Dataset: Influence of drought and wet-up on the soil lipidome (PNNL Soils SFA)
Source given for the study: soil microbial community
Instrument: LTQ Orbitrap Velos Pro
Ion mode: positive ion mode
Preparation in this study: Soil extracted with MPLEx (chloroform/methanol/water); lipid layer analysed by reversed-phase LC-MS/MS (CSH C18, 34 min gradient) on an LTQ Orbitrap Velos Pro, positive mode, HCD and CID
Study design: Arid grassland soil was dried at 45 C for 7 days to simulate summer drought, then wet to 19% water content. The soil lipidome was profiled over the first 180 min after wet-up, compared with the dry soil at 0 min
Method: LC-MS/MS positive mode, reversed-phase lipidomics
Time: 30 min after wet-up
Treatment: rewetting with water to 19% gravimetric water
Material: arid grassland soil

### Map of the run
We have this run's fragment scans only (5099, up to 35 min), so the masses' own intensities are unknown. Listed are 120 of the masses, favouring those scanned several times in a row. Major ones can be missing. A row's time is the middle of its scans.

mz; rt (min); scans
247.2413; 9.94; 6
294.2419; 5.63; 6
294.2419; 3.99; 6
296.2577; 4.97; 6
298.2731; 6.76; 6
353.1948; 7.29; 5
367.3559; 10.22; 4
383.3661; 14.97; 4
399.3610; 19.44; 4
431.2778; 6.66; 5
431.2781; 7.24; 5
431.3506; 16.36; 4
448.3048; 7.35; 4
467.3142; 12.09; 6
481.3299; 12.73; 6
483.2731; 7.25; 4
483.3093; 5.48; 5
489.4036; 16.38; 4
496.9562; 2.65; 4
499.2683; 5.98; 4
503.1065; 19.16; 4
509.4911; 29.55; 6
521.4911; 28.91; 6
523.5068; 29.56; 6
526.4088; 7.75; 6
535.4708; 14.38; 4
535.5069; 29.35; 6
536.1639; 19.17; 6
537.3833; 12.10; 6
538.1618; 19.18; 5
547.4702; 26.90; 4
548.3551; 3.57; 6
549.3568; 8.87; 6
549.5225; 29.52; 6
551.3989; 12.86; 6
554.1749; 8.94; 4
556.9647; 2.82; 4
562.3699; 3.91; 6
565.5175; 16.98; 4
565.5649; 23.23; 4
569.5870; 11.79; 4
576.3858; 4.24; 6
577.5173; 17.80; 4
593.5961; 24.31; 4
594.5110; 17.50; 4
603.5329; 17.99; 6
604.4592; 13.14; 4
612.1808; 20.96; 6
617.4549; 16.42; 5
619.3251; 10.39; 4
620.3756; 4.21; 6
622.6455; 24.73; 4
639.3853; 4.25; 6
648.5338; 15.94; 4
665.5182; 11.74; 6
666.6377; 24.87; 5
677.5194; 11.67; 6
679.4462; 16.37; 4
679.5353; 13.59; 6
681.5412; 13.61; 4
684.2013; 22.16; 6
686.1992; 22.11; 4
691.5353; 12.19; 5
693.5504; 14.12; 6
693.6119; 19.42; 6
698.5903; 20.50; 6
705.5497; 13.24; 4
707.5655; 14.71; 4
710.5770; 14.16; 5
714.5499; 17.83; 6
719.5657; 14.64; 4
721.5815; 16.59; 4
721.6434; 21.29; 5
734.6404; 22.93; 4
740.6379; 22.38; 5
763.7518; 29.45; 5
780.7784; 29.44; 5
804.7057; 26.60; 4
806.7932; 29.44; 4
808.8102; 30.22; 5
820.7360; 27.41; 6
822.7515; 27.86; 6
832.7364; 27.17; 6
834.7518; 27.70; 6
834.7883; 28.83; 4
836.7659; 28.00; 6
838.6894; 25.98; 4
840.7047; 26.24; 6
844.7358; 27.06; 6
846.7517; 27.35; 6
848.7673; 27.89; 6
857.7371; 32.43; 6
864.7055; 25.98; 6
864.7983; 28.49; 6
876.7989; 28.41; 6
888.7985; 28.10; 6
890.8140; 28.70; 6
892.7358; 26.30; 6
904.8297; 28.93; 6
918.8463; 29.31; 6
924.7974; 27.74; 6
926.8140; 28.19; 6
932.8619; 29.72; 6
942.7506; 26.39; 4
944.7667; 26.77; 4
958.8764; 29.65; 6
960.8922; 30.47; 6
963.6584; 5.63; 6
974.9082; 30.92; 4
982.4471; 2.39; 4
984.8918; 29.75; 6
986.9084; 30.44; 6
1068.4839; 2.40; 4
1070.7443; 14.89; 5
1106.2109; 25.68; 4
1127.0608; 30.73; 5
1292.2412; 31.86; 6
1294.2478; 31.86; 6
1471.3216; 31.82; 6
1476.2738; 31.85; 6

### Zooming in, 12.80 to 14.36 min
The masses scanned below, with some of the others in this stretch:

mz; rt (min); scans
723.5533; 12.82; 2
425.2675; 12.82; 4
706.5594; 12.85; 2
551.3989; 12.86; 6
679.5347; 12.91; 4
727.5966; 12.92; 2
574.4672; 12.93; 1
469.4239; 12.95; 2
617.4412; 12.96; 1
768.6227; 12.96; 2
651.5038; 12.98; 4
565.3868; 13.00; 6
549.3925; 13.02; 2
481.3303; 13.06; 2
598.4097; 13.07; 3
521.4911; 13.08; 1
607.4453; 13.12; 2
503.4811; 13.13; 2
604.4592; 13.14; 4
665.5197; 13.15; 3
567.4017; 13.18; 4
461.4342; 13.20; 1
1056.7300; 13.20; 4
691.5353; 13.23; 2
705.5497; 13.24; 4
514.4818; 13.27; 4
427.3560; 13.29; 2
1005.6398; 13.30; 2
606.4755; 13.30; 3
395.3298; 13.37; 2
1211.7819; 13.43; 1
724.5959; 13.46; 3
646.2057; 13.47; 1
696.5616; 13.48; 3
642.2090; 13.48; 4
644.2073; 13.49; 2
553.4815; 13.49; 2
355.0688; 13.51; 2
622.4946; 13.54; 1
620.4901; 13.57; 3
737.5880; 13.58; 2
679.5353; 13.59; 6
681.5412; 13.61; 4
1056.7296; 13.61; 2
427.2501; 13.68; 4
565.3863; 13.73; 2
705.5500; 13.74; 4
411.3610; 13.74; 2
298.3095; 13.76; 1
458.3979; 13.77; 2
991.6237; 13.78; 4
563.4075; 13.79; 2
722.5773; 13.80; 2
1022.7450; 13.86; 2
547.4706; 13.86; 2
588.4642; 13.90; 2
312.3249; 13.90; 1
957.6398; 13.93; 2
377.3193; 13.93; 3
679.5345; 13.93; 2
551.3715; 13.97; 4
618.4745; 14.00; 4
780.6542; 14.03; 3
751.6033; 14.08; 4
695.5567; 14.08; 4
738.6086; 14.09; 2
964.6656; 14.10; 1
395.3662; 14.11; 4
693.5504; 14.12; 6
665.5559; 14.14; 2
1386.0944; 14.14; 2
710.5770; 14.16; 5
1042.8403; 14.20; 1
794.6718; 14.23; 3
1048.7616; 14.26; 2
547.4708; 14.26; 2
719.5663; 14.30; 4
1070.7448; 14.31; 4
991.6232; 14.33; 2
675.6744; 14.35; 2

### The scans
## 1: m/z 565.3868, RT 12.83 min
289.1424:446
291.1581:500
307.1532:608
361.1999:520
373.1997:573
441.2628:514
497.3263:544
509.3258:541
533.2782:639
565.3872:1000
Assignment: C36H53O5+; most likely C36H52O5 as [M+H]+. No structure assigned. (p = 0.76).
Ranked candidates for C36H52O5 [M+H]+:
- CCC(C)C(=O)C12C(=O)C3=C(OC(C)(C)C4OC34)C(CC=C(C)C)(CC(CC=C(C)C)C1(C)CCC=C(C)C)C2=O (in silico), p=10%
- CCC(C)C(=O)C12C(=O)C3(CC=C(C)CCC=C(C)C)CC(C(C4OC4(C)C)C(CC=C(C)C)(C3=O)C1=O)C2(C)C, p=4%
- none of these, p=86%
Peak assignments:
- 565.3872 = C36H53O5+ precursor
- 509.3258 = C32H45O5+ (C4H8 lost)
- 497.3263 = C31H45O5+ (C5H8 lost)
- 441.2628 = C27H37O5+
- 373.1997 = C22H29O5+
- 361.1999 = C21H29O5+
- 307.1532 = C17H23O5+
- 291.1581 = C17H23O4+
- 289.1424 = C17H21O4+

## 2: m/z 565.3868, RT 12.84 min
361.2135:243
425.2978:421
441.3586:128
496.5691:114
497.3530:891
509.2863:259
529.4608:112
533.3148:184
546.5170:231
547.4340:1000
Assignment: Ion formula probably C36H53O5+. A better scan would help confirm this. Much of the strong signal is not assigned to this ion.

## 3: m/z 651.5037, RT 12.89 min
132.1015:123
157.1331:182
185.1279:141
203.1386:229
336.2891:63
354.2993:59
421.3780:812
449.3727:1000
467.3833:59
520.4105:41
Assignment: By mass alone: 157.1331 C8H17N2O+, 132.1015 C6H14NO2+.

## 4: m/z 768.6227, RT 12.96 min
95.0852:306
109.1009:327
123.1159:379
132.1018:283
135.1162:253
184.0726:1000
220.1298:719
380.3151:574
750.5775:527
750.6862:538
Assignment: Tentatively the lipid PE O-40:2 (C45H88NO7P, [M+H-H2O]+).

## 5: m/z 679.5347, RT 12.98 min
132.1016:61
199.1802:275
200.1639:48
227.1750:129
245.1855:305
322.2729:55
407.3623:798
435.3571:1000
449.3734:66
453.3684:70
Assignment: Ion formula probably C38H71N4O6+. (p = 0.58).
Peak assignments:
- 453.3684 = C26H49N2O4+
- 449.3734 = C27H49N2O3+
- 435.3571 = C26H47N2O3+
- 407.3623 = C25H47N2O2+
- 322.2729 = C20H36NO2+
- 245.1855 = C12H25N2O3+
- 227.1750 = C12H23N2O2+
- 200.1639 = C11H22NO2+
- 199.1802 = C11H23N2O+
- 132.1016 = C6H14NO2+

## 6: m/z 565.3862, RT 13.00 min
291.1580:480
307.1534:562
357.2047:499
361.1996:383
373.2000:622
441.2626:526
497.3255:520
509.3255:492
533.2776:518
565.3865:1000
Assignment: C36H53O5+; most likely C36H52O5 as [M+H]+. No structure assigned. (p = 0.77).
Ranked candidates for C36H52O5 [M+H]+:
- CCC(C)C(=O)C12C(=O)C3=C(OC(C)(C)C4OC34)C(CC=C(C)C)(CC(CC=C(C)C)C1(C)CCC=C(C)C)C2=O (in silico), p=10%
- CCC(C)C(=O)C12C(=O)C3(CC=C(C)CCC=C(C)C)CC(C(C4OC4(C)C)C(CC=C(C)C)(C3=O)C1=O)C2(C)C, p=4%
- none of these, p=86%
Peak assignments:
- 565.3865 = C36H53O5+ precursor
- 509.3255 = C32H45O5+ (C4H8 lost)
- 497.3255 = C31H45O5+ (C5H8 lost)
- 441.2626 = C27H37O5+
- 373.2000 = C22H29O5+
- 361.1996 = C21H29O5+
- 357.2047 = C22H29O4+
- 307.1534 = C17H23O5+
- 291.1580 = C17H23O4+

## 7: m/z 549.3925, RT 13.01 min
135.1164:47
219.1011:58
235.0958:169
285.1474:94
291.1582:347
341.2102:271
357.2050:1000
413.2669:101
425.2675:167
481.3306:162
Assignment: Ion formula probably C36H53O4+. (p = 0.79).
Peak assignments:
- 481.3306 = C31H45O4+ (C5H8 lost)
- 425.2675 = C27H37O4+
- 413.2669 = C26H37O4+
- 357.2050 = C22H29O4+
- 341.2102 = C22H29O3+
- 291.1582 = C17H23O4+
- 285.1474 = C18H21O3+
- 235.0958 = C13H15O4+
- 219.1011 = C13H15O3+
- 135.1164 = C10H15+

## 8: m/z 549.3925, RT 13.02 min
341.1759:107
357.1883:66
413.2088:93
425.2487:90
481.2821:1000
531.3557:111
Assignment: Ion formula probably C36H53O4+. A better scan would help confirm this. Much of the strong signal is not assigned to this ion.

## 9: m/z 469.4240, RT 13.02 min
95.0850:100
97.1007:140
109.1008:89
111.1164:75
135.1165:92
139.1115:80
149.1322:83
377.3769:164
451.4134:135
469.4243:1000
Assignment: Tentatively the lipid MG 26:1 (C29H56O4, [M+H]+). (p = 0.61).
Peak assignments:
- 469.4243 = C29H57O4+ precursor
- 451.4134 = C29H55O3+ (H2O lost)
- 377.3769 = C26H49O+ (C3H8O3 lost)
- 149.1322 = C11H17+
- 139.1115 = C9H15O+
- 135.1165 = C10H15+
- 111.1164 = C8H15+
- 109.1008 = C8H13+
- 97.1007 = C7H13+
- 95.0850 = C7H11+

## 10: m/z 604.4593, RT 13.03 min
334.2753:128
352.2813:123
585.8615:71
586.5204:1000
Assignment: The ion is C33H66NO6S+. A better scan would help confirm this. Much of the strong signal is not assigned to this ion.

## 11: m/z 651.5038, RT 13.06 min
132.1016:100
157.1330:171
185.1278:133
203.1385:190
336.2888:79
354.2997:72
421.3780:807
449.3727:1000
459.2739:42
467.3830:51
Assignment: By mass alone: 157.1330 C8H17N2O+, 132.1016 C6H14NO2+.

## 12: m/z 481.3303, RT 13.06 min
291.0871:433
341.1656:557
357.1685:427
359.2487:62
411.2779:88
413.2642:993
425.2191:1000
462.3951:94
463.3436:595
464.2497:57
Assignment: Ion formula probably C31H45O4+. A better scan would help confirm this. Much of the strong signal is not assigned to this ion.

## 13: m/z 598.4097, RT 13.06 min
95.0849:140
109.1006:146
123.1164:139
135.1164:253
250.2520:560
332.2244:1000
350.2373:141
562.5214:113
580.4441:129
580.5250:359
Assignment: By mass alone: 135.1164 C10H15+, 123.1164 C9H15+, 109.1006 C8H13+, 95.0849 C7H11+.

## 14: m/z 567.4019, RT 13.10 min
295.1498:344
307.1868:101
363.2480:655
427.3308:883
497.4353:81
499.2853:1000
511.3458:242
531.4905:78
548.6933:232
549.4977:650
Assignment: The ion is C36H55O5+. A better scan would help confirm this. Much of the strong signal is not assigned to this ion.

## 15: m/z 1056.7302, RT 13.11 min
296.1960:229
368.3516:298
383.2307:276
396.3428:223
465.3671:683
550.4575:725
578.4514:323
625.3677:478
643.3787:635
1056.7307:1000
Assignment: No confident match or formula.

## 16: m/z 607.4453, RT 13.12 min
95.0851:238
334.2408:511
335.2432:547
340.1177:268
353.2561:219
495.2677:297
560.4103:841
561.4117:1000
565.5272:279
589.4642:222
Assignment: By mass alone: 95.0851 C7H11+.

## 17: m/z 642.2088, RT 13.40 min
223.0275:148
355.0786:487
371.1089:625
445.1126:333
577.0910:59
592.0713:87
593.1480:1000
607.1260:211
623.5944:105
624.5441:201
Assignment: Likely siloxane background ion. A better scan would help confirm this. (p = 0.93)

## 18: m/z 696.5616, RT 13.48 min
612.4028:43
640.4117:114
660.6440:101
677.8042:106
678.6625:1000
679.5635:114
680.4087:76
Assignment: Likely inorganic or metal-containing ion. (p = 0.65)

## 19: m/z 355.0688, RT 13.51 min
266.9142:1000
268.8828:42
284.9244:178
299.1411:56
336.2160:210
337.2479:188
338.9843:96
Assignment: Likely siloxane background ion. A better scan would help confirm this. (p = 0.93)

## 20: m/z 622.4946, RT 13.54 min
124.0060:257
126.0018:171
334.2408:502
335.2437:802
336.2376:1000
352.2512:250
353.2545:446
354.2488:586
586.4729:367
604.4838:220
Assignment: Precursor loses H2O to 604.4838, 2 H2O to 586.4729.

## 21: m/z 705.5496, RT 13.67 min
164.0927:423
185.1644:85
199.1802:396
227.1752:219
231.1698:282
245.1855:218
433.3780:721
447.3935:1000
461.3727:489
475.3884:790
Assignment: By mass alone: 164.0927 C7H10N5+.

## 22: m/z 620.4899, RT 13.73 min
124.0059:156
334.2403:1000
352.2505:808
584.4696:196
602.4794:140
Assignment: Tentatively Sulfobacin A, CC(C)CCCCCCCCCCCC(O)CC(=O)NC(CS(=O)(=O)O)C(O)CCCCCCCCCCCC(C)C or a related isomer (C34H69NO6S, [M+H]+). (p = 0.53).
Peak assignments:
- 602.4794 = C34H68NO5S+ (H2O lost)
- 584.4696 = C34H66NO4S+ (2 H2O lost)
- 352.2505 = C17H38NO4S+
- 334.2403 = C17H36NO3S+
- 124.0059 = C2H6NO3S+

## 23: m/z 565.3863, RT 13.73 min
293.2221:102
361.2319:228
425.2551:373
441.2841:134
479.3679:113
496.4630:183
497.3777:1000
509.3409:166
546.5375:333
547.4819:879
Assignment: The ion is C36H53O5+. A better scan would help confirm this. Much of the strong signal is not assigned to this ion.

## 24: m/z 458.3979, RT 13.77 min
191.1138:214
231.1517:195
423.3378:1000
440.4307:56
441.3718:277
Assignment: The ion is C30H52NO2+. A better scan would help confirm this. Much of the strong signal is not assigned to this ion.

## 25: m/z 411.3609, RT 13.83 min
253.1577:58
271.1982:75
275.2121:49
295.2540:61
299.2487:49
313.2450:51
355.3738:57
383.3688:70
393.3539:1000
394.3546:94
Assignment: Ion formula probably C29H47O+. A better scan would help confirm this.

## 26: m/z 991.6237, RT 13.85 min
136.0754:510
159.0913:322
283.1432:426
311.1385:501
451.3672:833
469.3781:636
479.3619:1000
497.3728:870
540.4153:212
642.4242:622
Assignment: By mass alone: 159.0913 C10H11N2+, 136.0754 C8H10NO+. Commonly read as 159.0913 (tryptophan immonium), 136.0754 (tyrosine immonium), though other structures fit.

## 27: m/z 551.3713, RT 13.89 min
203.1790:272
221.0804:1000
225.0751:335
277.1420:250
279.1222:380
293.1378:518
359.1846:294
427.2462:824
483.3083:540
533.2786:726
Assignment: Ion formula probably C35H51O5+. (p = 0.72). Likely class: Prenol lipids.
Ranked candidates for C35H50O5 [M+H]+:
- CC(C)=CCCC1(C)C(CC=C(C)C)CC2(CC=C(C)C)C(=O)C1(C(=O)C(C)C)C(=O)C1=C2OC(C)(C)C2OC12 (in silico), p=6%
- CC(C)=CCCC(C)=CCC12CC3C(C4OC4(C)C)C(CC=C(C)C)(C1=O)C(=O)C(C(=O)C(C)C)(C2=O)C3(C)C, p=4%
- none of these, p=90%
Peak assignments:
- 483.3083 = C30H43O5+ (C5H8 lost)
- 427.2462 = C26H35O5+
- 359.1846 = C21H27O5+
- 293.1378 = C16H21O5+
- 279.1222 = C15H19O5+
- 277.1420 = C16H21O4+
- 225.0751 = C11H13O5+
- 221.0804 = C12H13O4+
- 203.1790 = C15H23+

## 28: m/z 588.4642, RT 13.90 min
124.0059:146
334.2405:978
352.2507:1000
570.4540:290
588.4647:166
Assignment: Tentatively CCCCCCC=CCCCCCCCC(=O)NC(CS(=O)(=O)O)C(O)CCCCCCCCCCCCCC or a related isomer (C33H65NO5S, [M+H]+). (p = 0.59).
Peak assignments:
- 588.4647 = C33H66NO5S+ precursor
- 570.4540 = C33H64NO4S+ (H2O lost)
- 352.2507 = C17H38NO4S+
- 334.2405 = C17H36NO3S+
- 124.0059 = C2H6NO3S+

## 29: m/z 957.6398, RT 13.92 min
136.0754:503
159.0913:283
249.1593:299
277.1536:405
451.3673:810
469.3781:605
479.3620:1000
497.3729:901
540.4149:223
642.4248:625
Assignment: By mass alone: 159.0913 C10H11N2+, 136.0754 C8H10NO+. Commonly read as 159.0913 (tryptophan immonium), 136.0754 (tyrosine immonium), though other structures fit.

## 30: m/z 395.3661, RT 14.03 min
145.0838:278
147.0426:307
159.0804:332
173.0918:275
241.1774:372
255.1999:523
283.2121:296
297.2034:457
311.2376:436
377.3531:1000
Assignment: Ion formula probably C29H47+. A better scan would help confirm this. Much of the strong signal is not assigned to this ion.

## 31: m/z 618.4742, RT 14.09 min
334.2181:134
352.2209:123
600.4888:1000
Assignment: The ion is C34H68NO6S+. A better scan would help confirm this. Much of the strong signal is not assigned to this ion.

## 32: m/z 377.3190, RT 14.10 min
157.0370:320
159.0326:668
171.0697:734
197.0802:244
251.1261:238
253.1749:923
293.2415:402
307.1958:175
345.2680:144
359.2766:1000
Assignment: Ion formula probably C28H41+. A better scan would help confirm this. Much of the strong signal is not assigned to this ion.

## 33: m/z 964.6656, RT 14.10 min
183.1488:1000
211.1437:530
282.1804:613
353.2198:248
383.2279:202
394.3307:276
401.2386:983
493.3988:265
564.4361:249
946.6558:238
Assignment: Likely Peptidolipin NA, CCCCCCCCCCCCCCCCCC1CC(=O)NC(C(C)O)C(=O)NC(C(C)C)C(=O)NC(C)C(=O)N2CCCC2C(=O)NC(C(C)CC)C(=O)NC(C)C(=O)NC(C(C)O)C(=O)O1 or a close isomer (C50H89N7O11, [M+H]+). (p = 0.75).
Peak assignments:
- 946.6558 = C50H88N7O10+ (H2O lost)
- 394.3307 = C24H44NO3+
- 282.1804 = C14H24N3O3+
- 211.1437 = C11H19N2O2+
- 183.1488 = C10H19N2O+

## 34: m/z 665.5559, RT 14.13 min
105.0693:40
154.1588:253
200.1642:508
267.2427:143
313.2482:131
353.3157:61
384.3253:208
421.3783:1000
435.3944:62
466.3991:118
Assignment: Candidate ion formulas, none certain: C38H73N4O5+, score 0.08. By mass alone: 154.1588 C10H20N+.

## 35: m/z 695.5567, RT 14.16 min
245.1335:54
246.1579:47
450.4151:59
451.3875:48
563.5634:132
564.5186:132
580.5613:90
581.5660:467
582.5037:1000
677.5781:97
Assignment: Likely inorganic or metal-containing ion. (p = 0.65)

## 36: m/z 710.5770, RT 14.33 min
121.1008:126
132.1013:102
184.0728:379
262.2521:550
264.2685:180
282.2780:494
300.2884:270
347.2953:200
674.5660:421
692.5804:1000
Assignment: By mass alone: 121.1008 C9H13+.

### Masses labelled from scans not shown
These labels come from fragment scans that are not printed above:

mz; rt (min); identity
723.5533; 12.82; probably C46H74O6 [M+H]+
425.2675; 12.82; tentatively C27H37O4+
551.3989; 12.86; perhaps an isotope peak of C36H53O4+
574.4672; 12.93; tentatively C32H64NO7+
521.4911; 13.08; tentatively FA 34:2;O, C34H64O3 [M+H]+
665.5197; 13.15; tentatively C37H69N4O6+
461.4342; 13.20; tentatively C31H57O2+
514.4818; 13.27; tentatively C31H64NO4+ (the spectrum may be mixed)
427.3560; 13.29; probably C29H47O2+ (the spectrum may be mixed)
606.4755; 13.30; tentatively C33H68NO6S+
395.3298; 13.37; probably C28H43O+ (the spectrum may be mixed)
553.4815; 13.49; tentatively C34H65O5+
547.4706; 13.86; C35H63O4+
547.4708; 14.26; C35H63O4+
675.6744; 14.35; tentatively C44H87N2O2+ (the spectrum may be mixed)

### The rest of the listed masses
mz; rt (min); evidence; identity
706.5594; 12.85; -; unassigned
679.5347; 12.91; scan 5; tentatively C38H71N4O6+
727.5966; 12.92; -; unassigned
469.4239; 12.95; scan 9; tentatively MG 26:1, C29H56O4 [M+H]+
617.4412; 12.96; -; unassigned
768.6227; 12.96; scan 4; tentatively PE O-40:2, C45H88NO7P [M+H-H2O]+
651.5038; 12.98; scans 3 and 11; unassigned
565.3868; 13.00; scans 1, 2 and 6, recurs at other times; probably C36H52O5 [M+H]+ (perhaps background, or a peak's tail)
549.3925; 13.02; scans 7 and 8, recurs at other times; tentatively C36H53O4+ (perhaps background, or a peak's tail)
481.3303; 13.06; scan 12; tentatively C31H45O4+ (the spectrum may be mixed)
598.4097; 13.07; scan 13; unassigned
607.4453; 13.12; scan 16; unassigned
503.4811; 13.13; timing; probably [M+H-H2O]+ of the molecule that gives 521.4911 (tentatively FA 34:2;O)
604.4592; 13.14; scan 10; probably C33H66NO6S+ (the spectrum may be mixed)
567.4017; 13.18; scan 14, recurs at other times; probably C36H55O5+ (the spectrum may be mixed) (perhaps background, or a peak's tail)
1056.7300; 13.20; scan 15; unassigned
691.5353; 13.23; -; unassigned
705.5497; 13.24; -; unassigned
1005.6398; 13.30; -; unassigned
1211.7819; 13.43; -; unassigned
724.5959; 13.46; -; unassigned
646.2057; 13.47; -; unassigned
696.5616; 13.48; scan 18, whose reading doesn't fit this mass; unassigned
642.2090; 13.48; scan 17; probably a siloxane background ion
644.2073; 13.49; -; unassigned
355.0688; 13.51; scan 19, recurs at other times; probably a siloxane background ion (perhaps background, or a peak's tail)
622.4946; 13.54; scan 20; unassigned
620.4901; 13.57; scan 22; tentatively Sulfobacin A or an isomer, C34H69NO6S [M+H]+
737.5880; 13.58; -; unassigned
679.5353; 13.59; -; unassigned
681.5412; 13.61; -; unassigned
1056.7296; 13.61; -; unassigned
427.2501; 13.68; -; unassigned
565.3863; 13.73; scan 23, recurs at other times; probably C36H53O5+ (the spectrum may be mixed) (perhaps background, or a peak's tail)
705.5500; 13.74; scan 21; unassigned
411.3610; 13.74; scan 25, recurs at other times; tentatively C29H47O+ (perhaps background, or a peak's tail)
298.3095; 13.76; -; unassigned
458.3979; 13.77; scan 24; probably C30H52NO2+ (the spectrum may be mixed)
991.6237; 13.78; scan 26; unassigned
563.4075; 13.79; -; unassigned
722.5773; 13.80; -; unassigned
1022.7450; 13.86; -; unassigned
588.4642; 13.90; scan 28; tentatively CCCCCCC=CCCCCCCCC(=O)NC(CS(=O)(=O)O)C(O)CCCCCCCCCCCCCC or an isomer, C33H65NO5S [M+H]+
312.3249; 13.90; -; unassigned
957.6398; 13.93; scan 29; unassigned
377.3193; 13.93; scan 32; tentatively C28H41+ (the spectrum may be mixed)
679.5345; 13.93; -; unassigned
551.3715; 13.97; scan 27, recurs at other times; tentatively C35H51O5+ (perhaps background, or a peak's tail)
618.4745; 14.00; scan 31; probably C34H68NO6S+ (the spectrum may be mixed)
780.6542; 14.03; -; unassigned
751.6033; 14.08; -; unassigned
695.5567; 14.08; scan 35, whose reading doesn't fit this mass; unassigned
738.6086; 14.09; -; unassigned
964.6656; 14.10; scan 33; likely Peptidolipin NA or an isomer, C50H89N7O11 [M+H]+
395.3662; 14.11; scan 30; tentatively C29H47+ (the spectrum may be mixed)
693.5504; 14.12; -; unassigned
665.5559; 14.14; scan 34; unassigned
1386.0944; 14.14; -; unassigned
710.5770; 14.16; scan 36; unassigned
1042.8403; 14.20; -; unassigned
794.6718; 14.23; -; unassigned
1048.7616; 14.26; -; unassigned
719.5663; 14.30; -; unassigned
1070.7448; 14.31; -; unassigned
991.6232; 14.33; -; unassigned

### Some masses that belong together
- At 13.08 min, 2 masses probably come from one molecule, tentatively FA 34:2;O (C34H64O3): 521.4911 [M+H]+ and 503.4811 [M+H-H2O]+.